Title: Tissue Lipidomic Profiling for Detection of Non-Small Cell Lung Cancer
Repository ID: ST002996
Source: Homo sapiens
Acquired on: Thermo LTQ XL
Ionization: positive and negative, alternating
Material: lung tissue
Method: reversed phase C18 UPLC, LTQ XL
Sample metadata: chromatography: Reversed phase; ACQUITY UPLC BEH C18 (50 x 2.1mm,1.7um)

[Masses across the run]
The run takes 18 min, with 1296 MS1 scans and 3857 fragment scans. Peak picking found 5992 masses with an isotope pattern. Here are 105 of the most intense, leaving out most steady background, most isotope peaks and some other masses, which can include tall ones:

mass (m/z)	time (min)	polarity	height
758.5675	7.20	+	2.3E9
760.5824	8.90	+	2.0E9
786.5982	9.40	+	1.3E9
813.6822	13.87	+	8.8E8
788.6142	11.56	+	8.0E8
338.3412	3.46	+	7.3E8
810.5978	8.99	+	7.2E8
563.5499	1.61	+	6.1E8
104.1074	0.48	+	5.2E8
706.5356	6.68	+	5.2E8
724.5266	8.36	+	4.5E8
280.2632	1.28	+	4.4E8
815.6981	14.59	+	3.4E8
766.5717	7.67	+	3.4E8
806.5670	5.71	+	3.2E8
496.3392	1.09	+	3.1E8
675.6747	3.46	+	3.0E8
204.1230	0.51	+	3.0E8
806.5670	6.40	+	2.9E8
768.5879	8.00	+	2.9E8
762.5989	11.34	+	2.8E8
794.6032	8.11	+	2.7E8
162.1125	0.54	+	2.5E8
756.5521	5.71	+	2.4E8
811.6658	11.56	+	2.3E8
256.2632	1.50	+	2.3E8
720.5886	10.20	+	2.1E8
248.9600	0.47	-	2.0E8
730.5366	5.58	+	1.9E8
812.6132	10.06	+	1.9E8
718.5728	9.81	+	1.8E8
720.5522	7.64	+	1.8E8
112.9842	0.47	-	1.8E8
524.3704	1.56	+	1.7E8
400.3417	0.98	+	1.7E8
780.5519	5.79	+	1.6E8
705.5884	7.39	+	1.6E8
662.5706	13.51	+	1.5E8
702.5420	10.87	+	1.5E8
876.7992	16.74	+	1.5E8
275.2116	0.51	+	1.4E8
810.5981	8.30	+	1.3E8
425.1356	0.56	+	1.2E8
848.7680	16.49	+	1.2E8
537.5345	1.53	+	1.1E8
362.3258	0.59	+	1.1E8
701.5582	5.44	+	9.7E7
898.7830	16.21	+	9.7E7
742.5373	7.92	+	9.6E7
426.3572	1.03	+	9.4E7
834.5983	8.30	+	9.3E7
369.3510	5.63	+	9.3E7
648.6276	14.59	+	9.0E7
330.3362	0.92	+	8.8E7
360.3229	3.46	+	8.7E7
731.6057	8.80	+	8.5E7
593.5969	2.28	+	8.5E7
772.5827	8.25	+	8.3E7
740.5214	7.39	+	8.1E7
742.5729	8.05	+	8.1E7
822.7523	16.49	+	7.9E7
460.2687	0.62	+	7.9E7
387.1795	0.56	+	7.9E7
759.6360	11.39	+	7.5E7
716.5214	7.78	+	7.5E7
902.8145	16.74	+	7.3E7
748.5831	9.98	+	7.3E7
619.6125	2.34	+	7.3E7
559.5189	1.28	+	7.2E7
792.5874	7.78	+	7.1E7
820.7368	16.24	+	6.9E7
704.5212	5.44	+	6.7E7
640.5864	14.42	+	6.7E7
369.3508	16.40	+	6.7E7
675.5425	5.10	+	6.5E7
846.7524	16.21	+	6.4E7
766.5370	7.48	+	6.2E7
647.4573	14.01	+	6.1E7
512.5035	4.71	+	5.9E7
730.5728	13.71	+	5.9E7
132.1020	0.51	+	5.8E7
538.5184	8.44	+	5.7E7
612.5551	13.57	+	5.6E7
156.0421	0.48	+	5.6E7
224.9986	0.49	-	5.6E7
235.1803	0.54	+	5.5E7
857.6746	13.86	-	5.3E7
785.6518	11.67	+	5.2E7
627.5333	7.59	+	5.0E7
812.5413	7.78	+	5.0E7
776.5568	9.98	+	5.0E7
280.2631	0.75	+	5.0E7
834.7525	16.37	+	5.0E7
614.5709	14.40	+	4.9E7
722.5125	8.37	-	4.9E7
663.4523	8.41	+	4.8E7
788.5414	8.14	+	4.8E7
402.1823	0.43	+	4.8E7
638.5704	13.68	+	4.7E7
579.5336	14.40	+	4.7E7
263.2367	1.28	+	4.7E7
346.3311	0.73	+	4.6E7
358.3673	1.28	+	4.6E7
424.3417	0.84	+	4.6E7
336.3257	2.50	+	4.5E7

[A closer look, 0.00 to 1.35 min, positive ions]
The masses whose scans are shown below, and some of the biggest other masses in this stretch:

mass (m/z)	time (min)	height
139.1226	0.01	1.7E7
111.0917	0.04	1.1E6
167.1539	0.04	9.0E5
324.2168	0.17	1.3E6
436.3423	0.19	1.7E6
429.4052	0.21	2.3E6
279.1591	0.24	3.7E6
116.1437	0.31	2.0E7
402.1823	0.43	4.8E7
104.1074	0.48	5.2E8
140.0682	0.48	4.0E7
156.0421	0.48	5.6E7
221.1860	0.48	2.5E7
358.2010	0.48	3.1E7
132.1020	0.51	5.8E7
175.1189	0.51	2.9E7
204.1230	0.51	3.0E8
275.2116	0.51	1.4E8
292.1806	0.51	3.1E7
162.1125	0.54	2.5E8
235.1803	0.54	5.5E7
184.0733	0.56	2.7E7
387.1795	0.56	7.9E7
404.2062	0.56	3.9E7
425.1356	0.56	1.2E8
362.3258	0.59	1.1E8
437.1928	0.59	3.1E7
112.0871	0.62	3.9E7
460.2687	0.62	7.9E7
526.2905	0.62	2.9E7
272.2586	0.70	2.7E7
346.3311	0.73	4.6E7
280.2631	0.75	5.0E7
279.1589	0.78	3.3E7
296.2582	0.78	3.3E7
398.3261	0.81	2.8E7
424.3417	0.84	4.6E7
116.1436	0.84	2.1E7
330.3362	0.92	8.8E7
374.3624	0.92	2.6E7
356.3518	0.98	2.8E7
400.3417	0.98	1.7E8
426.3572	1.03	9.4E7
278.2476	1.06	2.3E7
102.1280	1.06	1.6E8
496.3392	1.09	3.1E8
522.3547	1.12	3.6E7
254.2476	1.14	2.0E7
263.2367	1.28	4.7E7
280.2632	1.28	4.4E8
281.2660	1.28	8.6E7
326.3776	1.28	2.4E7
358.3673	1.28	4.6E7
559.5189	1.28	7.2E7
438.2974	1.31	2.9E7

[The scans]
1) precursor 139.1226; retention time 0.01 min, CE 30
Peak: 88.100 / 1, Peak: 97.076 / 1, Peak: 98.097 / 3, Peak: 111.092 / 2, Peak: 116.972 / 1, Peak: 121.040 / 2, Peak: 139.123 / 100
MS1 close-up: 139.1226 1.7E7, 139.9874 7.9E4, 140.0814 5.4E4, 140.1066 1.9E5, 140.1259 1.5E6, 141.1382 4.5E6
Ion formula C8H15N2+; adduct and structure open. Estimated probability 0.92.
Peak formulas, by exact mass:
  139.123 = precursor
  111.092 = C6H11N2+
  98.097 = C6H12N+
  97.076 = C5H9N2+

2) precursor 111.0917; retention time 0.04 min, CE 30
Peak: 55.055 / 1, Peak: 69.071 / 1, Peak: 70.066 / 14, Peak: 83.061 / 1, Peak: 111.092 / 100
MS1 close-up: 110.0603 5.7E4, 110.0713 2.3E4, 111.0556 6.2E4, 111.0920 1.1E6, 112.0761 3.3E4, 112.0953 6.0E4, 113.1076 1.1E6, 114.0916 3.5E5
Ion formula probably C6H11N2+. May be an in-source fragment. Estimated probability 0.90.
Peak formulas, by exact mass:
  111.092 = precursor
  70.066 = C4H8N+
  69.071 = C5H9+
  55.055 = C4H7+

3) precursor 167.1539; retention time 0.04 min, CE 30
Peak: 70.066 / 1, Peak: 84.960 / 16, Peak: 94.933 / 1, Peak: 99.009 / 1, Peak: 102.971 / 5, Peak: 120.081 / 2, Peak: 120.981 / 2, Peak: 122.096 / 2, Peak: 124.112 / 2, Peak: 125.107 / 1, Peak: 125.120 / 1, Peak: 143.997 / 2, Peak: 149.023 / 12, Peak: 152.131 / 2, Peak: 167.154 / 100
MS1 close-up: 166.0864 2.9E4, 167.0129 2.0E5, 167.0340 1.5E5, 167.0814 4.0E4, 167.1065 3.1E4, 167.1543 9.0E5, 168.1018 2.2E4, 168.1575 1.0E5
Ion formula probably C10H19N2+. This spectrum alone may not be enough to confirm it.

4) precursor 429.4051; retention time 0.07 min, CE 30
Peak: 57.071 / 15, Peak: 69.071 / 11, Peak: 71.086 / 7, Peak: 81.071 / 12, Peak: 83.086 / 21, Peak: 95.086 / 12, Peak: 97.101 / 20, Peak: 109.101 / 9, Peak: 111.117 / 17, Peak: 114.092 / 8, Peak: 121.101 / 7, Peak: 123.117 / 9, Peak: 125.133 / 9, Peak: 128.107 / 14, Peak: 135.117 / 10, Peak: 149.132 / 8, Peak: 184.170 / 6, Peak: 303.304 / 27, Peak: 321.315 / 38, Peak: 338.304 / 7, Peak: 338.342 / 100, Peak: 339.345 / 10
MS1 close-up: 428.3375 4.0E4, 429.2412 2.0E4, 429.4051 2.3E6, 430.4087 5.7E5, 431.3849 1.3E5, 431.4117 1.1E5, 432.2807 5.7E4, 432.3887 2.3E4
Losses from the precursor: C3H9NO2 to 338.342. Tentative formulas, best first: C25H53N2O3+, score 0.71. Top candidate: [M+H]+ of C25H52N2O3. Assuming C25H53N2O3+: assigned ions: 338.342 C22H44NO+, 321.315 C22H41O+, 303.304 C22H39+, 184.170 C11H22NO+, 149.132 C11H17+, 135.117 C10H15+, 128.107 C7H14NO+, 125.133 C9H17+, 123.117 C9H15+, 121.101 C9H13+, 114.092 C6H12NO+, 111.117 C8H15+, 109.101 C8H13+, 97.101 C7H13+, 95.086 C7H11+, 83.086 C6H11+, 81.071 C6H9+, 71.086 C5H11+, 69.071 C5H9+, 57.071 C4H9+.

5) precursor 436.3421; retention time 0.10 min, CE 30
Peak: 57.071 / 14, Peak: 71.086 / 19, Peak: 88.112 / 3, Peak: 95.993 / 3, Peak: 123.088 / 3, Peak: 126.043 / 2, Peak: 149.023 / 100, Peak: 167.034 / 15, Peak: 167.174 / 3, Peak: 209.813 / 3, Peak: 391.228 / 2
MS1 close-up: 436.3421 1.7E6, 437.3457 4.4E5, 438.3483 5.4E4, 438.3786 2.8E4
Ion formula probably C26H46NO4+. This spectrum alone may not be enough to confirm it. Estimated probability 0.68.
Peak formulas, by exact mass:
  167.034 = C8H7O4+
  149.023 = C8H5O3+
  71.086 = C5H11+
  57.071 = C4H9+

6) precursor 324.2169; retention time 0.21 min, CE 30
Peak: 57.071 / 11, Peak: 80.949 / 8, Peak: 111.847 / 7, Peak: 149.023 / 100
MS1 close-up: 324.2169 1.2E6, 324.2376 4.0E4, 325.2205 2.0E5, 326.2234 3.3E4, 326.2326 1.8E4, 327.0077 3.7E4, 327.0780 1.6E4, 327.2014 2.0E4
Ion formula C18H30NO4+; adduct and structure open. Estimated probability 0.92. Likely class: Benzene and substituted derivatives.
Peak formulas, by exact mass:
  149.023 = C8H5O3+
  57.071 = C4H9+

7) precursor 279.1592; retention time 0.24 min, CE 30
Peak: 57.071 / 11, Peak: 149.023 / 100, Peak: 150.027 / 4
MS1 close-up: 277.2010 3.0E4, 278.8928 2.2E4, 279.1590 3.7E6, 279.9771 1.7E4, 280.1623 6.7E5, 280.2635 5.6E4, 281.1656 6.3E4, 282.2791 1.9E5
Likely formula C16H22O4 ([M+H]+, ion C16H23O4+). Estimated probability 1.00. Likely class: Benzene and substituted derivatives.
Peak formulas, by exact mass:
  149.023 = C8H5O3+
  57.071 = C4H9+

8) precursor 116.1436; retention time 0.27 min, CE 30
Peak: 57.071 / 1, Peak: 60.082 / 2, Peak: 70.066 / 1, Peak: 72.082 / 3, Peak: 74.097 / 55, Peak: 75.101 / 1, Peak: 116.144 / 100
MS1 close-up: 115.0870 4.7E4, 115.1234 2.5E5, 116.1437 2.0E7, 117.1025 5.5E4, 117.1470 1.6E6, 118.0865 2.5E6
Likely formula C7H17N ([M+H]+, ion C7H18N+). Estimated probability 0.82. Likely class: Organonitrogen compounds. This scan alone may not settle the call.
Peak formulas, by exact mass:
  116.144 = precursor
  74.097 = C4H12N+
  72.082 = C4H10N+
  60.082 = C3H10N+

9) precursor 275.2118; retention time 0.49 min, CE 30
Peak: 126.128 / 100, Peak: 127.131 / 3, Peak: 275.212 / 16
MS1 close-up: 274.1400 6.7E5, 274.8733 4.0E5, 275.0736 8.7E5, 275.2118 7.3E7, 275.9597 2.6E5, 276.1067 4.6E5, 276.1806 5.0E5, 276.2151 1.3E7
[M+H]+ of C17H26N2O, probably Ropivacaine, CCCN1CCCCC1C(=O)Nc1c(C)cccc1C. Estimated probability 0.78. Likely class: Carboxylic acids and derivatives.
Peak formulas, by exact mass:
  275.212 = precursor
  126.128 = C8H16N+
Structure candidates for C17H26N2O [M+H]+, most likely first:
  Ropivacaine, CCCN1CCCCC1C(=O)Nc1c(C)cccc1C: 78%
  not listed: 22%

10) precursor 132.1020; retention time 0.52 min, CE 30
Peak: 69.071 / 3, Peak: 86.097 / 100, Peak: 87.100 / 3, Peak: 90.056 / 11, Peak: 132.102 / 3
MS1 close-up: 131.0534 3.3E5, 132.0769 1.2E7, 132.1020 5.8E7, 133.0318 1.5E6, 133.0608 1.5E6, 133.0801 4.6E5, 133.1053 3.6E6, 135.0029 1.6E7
[M+H]+ of C6H13NO2; a weak lead is Leucine, CC(C)CC(N)C(=O)O or something close to it. Estimated probability 0.55. Likely class: Carboxylic acids and derivatives.
Peak formulas, by exact mass:
  132.102 = precursor
  90.056 = C3H8NO2+
  86.097 = C5H12N+

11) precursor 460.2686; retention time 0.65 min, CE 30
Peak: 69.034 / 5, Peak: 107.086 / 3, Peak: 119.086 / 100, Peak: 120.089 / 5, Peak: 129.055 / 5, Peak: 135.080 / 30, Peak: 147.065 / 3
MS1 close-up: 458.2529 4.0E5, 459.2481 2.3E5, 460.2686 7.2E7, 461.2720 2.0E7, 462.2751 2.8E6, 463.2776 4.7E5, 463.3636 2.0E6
Tentative formulas, best first: C26H38NO6+, score 0.86. Assuming C26H38NO6+: fragment formulas: 135.080 C9H11O+, 129.055 C6H9O3+, 119.086 C9H11+, 69.034 C4H5O+. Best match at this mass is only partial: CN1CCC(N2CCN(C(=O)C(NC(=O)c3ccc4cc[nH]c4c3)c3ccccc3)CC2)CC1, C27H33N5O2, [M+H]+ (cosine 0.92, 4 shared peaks).

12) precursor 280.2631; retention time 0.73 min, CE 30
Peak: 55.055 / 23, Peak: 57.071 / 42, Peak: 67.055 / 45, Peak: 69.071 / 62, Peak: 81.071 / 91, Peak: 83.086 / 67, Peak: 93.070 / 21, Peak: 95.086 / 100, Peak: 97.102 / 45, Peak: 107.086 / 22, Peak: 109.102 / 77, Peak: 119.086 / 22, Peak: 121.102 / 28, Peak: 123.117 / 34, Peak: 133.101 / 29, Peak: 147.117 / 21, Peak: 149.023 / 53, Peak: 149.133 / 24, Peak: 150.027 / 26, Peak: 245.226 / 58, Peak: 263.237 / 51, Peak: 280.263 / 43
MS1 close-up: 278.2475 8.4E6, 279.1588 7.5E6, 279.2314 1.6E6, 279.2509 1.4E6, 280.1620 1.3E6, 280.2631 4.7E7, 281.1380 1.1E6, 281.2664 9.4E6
Ion formula C18H34NO+; adduct and structure open. Estimated probability 1.00. Likely class: Fatty Acyls.
Peak formulas, by exact mass:
  280.263 = precursor
  263.237 = C18H31O+
  245.226 = C18H29+
  149.133 = C11H17+
  147.117 = C11H15+
  133.101 = C10H13+
  123.117 = C9H15+
  121.102 = C9H13+
  119.086 = C9H11+
  109.102 = C8H13+
  107.086 = C8H11+
  97.102 = C7H13+
  95.086 = C7H11+
  93.070 = C7H9+
  83.086 = C6H11+
  81.071 = C6H9+
  69.071 = C5H9+
  67.055 = C5H7+
  55.055 = C4H7+

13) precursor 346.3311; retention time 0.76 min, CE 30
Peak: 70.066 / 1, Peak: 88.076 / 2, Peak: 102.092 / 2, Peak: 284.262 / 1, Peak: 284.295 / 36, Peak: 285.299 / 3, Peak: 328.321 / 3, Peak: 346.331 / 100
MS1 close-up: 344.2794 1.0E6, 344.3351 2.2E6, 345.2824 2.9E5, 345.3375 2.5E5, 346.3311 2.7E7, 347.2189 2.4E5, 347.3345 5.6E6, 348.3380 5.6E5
[M+H]+ of C20H43NO3; a weak lead is 2-[2-(2-hydroxyethoxy)ethyl-tetradecylamino]ethanol, CCCCCCCCCCCCCCN(CCO)CCOCCO or something close to it. Estimated probability 0.65. Likely class: Organonitrogen compounds.
Peak formulas, by exact mass:
  346.331 = precursor
  328.321 = C20H42NO2+
  284.295 = C18H38NO+
  102.092 = C5H12NO+
  88.076 = C4H10NO+

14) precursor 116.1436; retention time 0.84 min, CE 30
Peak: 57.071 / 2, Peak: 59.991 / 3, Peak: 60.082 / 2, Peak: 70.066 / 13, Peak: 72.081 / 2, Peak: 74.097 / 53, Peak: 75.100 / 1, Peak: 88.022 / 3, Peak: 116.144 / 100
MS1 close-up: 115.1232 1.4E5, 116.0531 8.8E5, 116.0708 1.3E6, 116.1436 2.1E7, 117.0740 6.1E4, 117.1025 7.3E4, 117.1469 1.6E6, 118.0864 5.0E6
Likely formula C7H17N ([M+H]+, ion C7H18N+). Estimated probability 0.87. Likely class: Organonitrogen compounds.
Peak formulas, by exact mass:
  116.144 = precursor
  74.097 = C4H12N+
  72.081 = C4H10N+
  60.082 = C3H10N+

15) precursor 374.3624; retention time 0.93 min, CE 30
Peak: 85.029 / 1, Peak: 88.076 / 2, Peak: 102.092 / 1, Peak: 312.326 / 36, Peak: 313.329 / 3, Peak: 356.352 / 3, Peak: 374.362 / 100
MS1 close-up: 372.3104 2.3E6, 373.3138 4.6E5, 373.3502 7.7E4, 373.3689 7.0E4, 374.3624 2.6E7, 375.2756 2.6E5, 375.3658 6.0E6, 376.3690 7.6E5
[M+H]+ of C22H47NO3; probably 2-[hexadecyl-[2-(2-hydroxyethoxy)ethyl]amino]ethanol, CCCCCCCCCCCCCCCCN(CCO)CCOCCO or a near isomer. Estimated probability 0.71. Likely class: Organonitrogen compounds.
Peak formulas, by exact mass:
  374.362 = precursor
  356.352 = C22H46NO2+
  312.326 = C20H42NO+
  88.076 = C4H10NO+

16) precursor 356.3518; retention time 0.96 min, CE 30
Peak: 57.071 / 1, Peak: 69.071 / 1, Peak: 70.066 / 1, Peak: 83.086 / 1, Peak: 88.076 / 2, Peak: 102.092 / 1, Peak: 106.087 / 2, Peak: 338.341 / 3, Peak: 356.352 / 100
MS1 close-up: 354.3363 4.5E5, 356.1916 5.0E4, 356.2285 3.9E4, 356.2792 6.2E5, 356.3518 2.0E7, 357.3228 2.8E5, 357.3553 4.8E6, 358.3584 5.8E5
[M+H]+ of C22H45NO2; probably n-oleyldiethanolamine, CCCCCCCCC=CCCCCCCCCN(CCO)CCO or a near isomer. Estimated probability 0.71.
Peak formulas, by exact mass:
  356.352 = precursor
  338.341 = C22H44NO+
  106.087 = C4H12NO2+
  102.092 = C5H12NO+
  88.076 = C4H10NO+
  83.086 = C6H11+
  70.066 = C4H8N+
  69.071 = C5H9+
  57.071 = C4H9+

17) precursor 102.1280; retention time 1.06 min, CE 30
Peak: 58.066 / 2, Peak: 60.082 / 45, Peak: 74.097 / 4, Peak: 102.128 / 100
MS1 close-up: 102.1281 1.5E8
Ion formula probably C6H16N+. This spectrum alone may not be enough to confirm it. Estimated probability 0.77.
Peak formulas, by exact mass:
  102.128 = precursor
  74.097 = C4H12N+
  60.082 = C3H10N+

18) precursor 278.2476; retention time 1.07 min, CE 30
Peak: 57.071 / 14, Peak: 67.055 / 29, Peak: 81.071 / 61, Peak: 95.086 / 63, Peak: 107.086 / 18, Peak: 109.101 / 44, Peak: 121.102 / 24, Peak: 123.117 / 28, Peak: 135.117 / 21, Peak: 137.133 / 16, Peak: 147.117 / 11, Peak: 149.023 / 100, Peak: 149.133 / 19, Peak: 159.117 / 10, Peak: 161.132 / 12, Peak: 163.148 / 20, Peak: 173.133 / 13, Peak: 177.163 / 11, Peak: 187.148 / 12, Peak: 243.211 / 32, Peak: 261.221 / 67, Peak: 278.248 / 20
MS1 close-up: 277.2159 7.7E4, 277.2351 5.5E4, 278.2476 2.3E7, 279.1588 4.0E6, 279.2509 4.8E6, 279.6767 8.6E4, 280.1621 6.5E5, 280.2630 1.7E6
Ion formula probably C18H32NO+. Estimated probability 0.88.
Peak formulas, by exact mass:
  278.248 = precursor
  261.221 = C18H29O+
  243.211 = C18H27+
  177.163 = C13H21+
  163.148 = C12H19+
  161.132 = C12H17+
  149.133 = C11H17+
  147.117 = C11H15+
  137.133 = C10H17+
  135.117 = C10H15+
  123.117 = C9H15+
  121.102 = C9H13+
  109.101 = C8H13+
  107.086 = C8H11+
  95.086 = C7H11+
  81.071 = C6H9+
  67.055 = C5H7+
  57.071 = C4H9+

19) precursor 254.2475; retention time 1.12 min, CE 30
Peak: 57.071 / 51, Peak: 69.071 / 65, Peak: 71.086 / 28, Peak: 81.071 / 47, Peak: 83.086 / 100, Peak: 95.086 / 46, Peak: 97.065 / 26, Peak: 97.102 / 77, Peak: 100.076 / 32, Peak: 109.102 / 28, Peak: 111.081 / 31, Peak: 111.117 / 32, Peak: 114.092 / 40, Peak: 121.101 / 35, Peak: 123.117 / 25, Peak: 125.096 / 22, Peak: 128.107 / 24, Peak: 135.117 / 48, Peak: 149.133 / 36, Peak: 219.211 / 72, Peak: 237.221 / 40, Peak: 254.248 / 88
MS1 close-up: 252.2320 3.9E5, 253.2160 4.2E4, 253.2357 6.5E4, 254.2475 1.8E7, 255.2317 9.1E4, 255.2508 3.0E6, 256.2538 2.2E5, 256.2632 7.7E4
Likely formula C16H31NO ([M+H]+, ion C16H32NO+). Estimated probability 0.75. Likely class: Fatty Acyls.
Peak formulas, by exact mass:
  254.248 = precursor
  237.221 = C16H29O+
  219.211 = C16H27+
  135.117 = C10H15+
  128.107 = C7H14NO+
  125.096 = C8H13O+
  123.117 = C9H15+
  121.101 = C9H13+
  114.092 = C6H12NO+
  111.117 = C8H15+
  111.081 = C7H11O+
  109.102 = C8H13+
  100.076 = C5H10NO+
  97.102 = C7H13+
  97.065 = C6H9O+
  95.086 = C7H11+
  83.086 = C6H11+
  81.071 = C6H9+
  71.086 = C5H11+
  69.071 = C5H9+
  57.071 = C4H9+

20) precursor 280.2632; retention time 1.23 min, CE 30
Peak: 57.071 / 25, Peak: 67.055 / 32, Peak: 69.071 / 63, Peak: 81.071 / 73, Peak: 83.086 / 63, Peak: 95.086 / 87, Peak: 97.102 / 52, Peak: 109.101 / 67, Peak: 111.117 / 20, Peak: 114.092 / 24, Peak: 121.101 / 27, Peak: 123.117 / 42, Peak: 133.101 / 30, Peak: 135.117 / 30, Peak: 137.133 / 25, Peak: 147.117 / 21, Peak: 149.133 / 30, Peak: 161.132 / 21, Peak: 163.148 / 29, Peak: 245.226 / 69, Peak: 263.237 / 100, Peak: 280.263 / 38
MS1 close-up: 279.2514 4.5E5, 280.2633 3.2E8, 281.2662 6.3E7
Ion formula C18H34NO+; adduct and structure open. Estimated probability 1.00. Likely class: Fatty Acyls.
Peak formulas, by exact mass:
  280.263 = precursor
  263.237 = C18H31O+
  245.226 = C18H29+
  163.148 = C12H19+
  149.133 = C11H17+
  147.117 = C11H15+
  137.133 = C10H17+
  135.117 = C10H15+
  133.101 = C10H13+
  123.117 = C9H15+
  121.101 = C9H13+
  114.092 = C6H12NO+
  111.117 = C8H15+
  109.101 = C8H13+
  97.102 = C7H13+
  95.086 = C7H11+
  83.086 = C6H11+
  81.071 = C6H9+
  69.071 = C5H9+
  67.055 = C5H7+
  57.071 = C4H9+

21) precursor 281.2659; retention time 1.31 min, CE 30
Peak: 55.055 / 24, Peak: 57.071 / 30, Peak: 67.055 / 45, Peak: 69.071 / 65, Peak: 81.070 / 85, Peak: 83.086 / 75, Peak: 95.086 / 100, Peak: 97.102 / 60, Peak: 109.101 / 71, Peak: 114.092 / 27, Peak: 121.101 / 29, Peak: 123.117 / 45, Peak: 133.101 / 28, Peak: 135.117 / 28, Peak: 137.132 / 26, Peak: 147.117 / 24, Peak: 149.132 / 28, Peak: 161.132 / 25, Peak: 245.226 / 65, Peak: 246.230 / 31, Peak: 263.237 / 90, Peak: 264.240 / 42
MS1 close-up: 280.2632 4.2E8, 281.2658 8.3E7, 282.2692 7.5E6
A weak lead: FA 18:2 amide, C18H33NO, [M+H]+. What was isolated is the M+1 isotope of that ion. Estimated probability 0.62.

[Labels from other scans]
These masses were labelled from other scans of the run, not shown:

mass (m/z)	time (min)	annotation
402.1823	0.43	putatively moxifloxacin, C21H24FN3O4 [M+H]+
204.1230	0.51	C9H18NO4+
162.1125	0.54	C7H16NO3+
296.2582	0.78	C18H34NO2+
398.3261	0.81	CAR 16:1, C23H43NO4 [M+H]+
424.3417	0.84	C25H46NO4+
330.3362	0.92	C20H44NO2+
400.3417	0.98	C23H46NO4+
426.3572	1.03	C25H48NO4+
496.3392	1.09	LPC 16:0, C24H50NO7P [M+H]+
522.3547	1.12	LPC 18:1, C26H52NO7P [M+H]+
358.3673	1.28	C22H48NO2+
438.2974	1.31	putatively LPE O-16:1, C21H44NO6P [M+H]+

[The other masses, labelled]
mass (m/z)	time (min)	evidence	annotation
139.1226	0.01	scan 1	C8H15N2+
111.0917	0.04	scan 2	tentatively C6H11N2+
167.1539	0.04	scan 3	tentatively C10H19N2+
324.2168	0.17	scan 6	C18H30NO4+
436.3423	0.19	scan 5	tentatively C26H46NO4+
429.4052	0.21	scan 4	not assigned
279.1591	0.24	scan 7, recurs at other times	probably C16H22O4 [M+H]+ (perhaps background, or a peak's tail)
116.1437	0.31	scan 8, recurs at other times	probably C7H17N [M+H]+ (perhaps background, or a peak's tail)
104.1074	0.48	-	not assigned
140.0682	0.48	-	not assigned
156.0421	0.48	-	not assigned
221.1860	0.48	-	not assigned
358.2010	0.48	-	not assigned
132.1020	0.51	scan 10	tentatively Leucine or an isomer, C6H13NO2 [M+H]+
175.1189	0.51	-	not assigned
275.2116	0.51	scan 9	likely Ropivacaine, C17H26N2O [M+H]+
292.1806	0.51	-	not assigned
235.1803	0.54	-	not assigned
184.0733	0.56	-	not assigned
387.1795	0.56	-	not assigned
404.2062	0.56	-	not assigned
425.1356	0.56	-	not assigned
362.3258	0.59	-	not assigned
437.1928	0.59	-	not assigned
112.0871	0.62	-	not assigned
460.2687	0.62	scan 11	not assigned
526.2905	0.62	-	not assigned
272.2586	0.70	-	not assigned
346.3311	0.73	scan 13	tentatively 2-[2-(2-hydroxyethoxy)ethyl-tetradecylamino]ethanol or an isomer, C20H43NO3 [M+H]+, usually a lab contaminant
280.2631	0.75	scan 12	C18H34NO+
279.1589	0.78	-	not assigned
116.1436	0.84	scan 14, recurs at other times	probably C7H17N [M+H]+ (perhaps background, or a peak's tail)
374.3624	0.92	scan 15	likely 2-[hexadecyl-[2-(2-hydroxyethoxy)ethyl]amino]ethanol or an isomer, C22H47NO3 [M+H]+, usually a lab contaminant
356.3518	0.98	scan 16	likely n-oleyldiethanolamine or an isomer, C22H45NO2 [M+H]+, usually a lab contaminant
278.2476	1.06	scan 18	tentatively C18H32NO+
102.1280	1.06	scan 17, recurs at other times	tentatively C6H16N+ (perhaps background, or a peak's tail)
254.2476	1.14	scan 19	probably C16H31NO [M+H]+
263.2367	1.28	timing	probably [M+H-NH3]+ of the molecule that gives 280.2632 (C18H33NO)
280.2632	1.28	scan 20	C18H34NO+, which with 559.5189 and 263.2367 fits [M+H]+ of C18H33NO
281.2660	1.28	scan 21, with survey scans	probably an isotope peak of 280.2632
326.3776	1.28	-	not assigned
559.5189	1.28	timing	probably [2M+H]+ of the molecule that gives 280.2632 (C18H33NO)

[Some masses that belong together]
- At 1.28 min, 3 masses probably come from one molecule, C18H33NO: 280.2632 [M+H]+, 559.5189 [2M+H]+ and 263.2367 [M+H-NH3]+.